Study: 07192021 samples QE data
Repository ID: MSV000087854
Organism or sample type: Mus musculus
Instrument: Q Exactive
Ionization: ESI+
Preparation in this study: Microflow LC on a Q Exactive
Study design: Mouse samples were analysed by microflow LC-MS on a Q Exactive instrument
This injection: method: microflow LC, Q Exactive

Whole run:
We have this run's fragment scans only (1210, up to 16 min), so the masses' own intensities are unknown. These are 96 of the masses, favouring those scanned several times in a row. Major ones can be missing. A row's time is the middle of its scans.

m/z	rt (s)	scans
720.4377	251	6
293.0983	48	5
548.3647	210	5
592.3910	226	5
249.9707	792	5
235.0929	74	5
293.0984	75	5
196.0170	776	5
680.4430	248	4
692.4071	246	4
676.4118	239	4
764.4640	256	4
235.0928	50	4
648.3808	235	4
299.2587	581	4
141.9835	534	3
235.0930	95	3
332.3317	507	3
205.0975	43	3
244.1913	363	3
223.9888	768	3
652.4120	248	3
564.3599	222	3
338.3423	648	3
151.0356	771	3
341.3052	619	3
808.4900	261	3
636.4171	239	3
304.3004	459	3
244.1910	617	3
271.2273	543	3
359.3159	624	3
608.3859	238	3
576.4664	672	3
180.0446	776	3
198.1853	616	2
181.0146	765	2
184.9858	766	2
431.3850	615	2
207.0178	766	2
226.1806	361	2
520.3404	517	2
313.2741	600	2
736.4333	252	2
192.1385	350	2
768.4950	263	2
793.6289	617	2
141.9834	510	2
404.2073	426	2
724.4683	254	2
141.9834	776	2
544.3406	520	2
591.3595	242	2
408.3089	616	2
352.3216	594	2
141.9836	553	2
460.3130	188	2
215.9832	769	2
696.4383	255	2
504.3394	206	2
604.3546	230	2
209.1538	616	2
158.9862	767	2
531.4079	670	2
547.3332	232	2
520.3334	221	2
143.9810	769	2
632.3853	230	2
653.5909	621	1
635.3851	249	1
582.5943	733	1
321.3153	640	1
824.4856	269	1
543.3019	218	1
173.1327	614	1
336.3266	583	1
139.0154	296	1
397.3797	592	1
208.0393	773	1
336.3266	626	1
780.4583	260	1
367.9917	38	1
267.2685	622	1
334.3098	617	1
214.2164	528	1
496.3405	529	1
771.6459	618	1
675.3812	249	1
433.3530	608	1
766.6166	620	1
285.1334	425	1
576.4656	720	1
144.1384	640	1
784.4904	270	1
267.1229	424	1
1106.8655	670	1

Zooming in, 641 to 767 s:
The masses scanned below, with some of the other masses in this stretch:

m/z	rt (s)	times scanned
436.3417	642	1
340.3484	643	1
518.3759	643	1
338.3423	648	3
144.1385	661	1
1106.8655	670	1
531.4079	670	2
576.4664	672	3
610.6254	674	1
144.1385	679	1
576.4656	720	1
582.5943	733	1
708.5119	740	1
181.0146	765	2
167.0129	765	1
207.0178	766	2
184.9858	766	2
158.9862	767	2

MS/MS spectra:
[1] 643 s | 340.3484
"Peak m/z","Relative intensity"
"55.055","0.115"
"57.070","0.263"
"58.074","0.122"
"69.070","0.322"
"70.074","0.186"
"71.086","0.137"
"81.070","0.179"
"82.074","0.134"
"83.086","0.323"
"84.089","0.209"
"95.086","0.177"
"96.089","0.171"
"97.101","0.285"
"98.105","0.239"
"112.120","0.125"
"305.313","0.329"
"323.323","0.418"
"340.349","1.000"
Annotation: No confident formula. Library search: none.

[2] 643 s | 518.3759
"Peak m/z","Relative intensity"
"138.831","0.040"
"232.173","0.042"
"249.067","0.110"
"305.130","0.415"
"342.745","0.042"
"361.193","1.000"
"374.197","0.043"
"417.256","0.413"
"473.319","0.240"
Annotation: Ranked ion formulas (unconfirmed): C31H53NO3P+ 0.10. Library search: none.

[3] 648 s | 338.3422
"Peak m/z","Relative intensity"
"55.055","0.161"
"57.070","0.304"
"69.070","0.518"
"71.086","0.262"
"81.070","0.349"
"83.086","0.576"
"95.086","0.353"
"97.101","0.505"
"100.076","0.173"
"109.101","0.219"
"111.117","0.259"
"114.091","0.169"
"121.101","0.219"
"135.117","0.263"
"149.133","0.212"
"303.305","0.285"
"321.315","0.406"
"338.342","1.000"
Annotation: Likely formula C22H43NO ([M+H]+, ion C22H44NO+). Confidence 0.96. Class: Fatty Acyls.
Peak formulas, by exact mass: 55.055 C4H7+; 57.070 C4H9+; 69.070 C5H9+; 71.086 C5H11+; 81.070 C6H9+; 83.086 C6H11+; 95.086 C7H11+; 97.101 C7H13+; 100.076 C5H10NO+; 109.101 C8H13+; 111.117 C8H15+; 114.091 C6H12NO+; 121.101 C9H13+; 135.117 C10H15+; 149.133 C11H17+; 303.305 C22H39+ (loss of H2O + NH3); 321.315 C22H41O+ (loss of NH3); 338.342 precursor

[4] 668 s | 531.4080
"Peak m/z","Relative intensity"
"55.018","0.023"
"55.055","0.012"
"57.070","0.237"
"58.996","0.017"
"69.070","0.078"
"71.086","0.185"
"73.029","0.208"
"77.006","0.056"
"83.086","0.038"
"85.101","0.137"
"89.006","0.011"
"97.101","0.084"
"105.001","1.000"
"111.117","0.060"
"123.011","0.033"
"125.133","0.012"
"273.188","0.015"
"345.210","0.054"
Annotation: Likely CCCCCCCCCCCCOC(=O)CCSCCC(=O)OCCCCCCC(O)CCCCC or a close isomer (C30H58O5S, [M+H]+). Confidence 0.87.
Peak formulas, by exact mass: 57.070 C4H9+; 69.070 C5H9+; 71.086 C5H11+; 73.029 C3H5O2+; 77.006 C2H5OS+; 85.101 C6H13+; 97.101 C7H13+; 105.001 C3H5O2S+; 111.117 C8H15+; 345.210 C18H33O4S+

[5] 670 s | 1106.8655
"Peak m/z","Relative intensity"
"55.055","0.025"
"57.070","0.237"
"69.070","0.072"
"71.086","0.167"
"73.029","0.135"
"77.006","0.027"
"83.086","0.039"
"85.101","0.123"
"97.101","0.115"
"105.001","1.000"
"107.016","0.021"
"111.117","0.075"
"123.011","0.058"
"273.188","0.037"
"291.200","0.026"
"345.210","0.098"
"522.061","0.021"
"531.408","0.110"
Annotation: No confident formula. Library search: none.

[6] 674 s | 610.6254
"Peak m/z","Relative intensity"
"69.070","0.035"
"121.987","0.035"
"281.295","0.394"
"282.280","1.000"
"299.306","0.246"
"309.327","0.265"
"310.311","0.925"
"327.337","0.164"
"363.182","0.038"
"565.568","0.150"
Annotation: Losses from the precursor: C2H7N to 565.568. Ranked ion formulas (unconfirmed): C38H80N3O2+ 0.85. If right, neutral C38H79N3O2, [M+H]+. Under C38H80N3O2+: fragment formulas: 565.568 C36H73N2O2+, 327.337 C20H43N2O+, 310.311 C20H40NO+, 309.327 C20H41N2+, 299.306 C18H39N2O+, 282.280 C18H36NO+, 281.295 C18H37N2+. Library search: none.

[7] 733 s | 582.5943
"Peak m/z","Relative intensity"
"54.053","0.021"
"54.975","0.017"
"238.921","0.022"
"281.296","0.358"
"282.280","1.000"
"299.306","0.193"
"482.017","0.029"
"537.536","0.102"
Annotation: Tentatively N-[2-(hexadecanoylamino)ethyl]octadecanamide, CCCCCCCCCCCCCCCCCC(=O)NCCNC(=O)CCCCCCCCCCCCCCC or a related isomer (C36H72N2O2, [M+NH4]+). Confidence 0.65.
Peak formulas, by exact mass: 281.296 C18H37N2+; 282.280 C18H36NO+; 299.306 C18H39N2O+; 537.536 C34H69N2O2+ (loss of C2H7N)

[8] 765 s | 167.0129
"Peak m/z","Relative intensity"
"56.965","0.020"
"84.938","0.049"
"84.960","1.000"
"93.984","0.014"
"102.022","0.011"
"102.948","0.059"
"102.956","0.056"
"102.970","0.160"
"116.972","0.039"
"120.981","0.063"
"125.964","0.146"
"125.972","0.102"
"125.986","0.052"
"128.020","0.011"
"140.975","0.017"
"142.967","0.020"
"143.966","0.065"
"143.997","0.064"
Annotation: Reads as inorganic or metal-containing ion. Confidence 0.80.

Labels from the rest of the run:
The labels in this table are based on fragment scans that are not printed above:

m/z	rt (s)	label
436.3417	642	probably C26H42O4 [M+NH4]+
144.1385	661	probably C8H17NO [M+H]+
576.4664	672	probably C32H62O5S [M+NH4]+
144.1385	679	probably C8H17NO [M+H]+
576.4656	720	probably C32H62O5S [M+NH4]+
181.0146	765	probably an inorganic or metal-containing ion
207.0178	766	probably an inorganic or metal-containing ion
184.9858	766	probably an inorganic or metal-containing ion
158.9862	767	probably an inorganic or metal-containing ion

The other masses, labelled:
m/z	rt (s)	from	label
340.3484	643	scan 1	unknown
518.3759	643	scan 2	unknown
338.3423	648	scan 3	probably C22H43NO [M+H]+
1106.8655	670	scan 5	unknown
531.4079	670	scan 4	likely CCCCCCCCCCCCOC(=O)CCSCCC(=O)OCCCCCCC(O)CCCCC or an isomer, C30H58O5S [M+H]+, usually a lab contaminant
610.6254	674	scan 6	unknown
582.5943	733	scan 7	tentatively N-[2-(hexadecanoylamino)ethyl]octadecanamide or an isomer, C36H72N2O2 [M+NH4]+, usually a lab contaminant
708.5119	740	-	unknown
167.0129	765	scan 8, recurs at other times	probably an inorganic or metal-containing ion (perhaps background, or a peak's tail)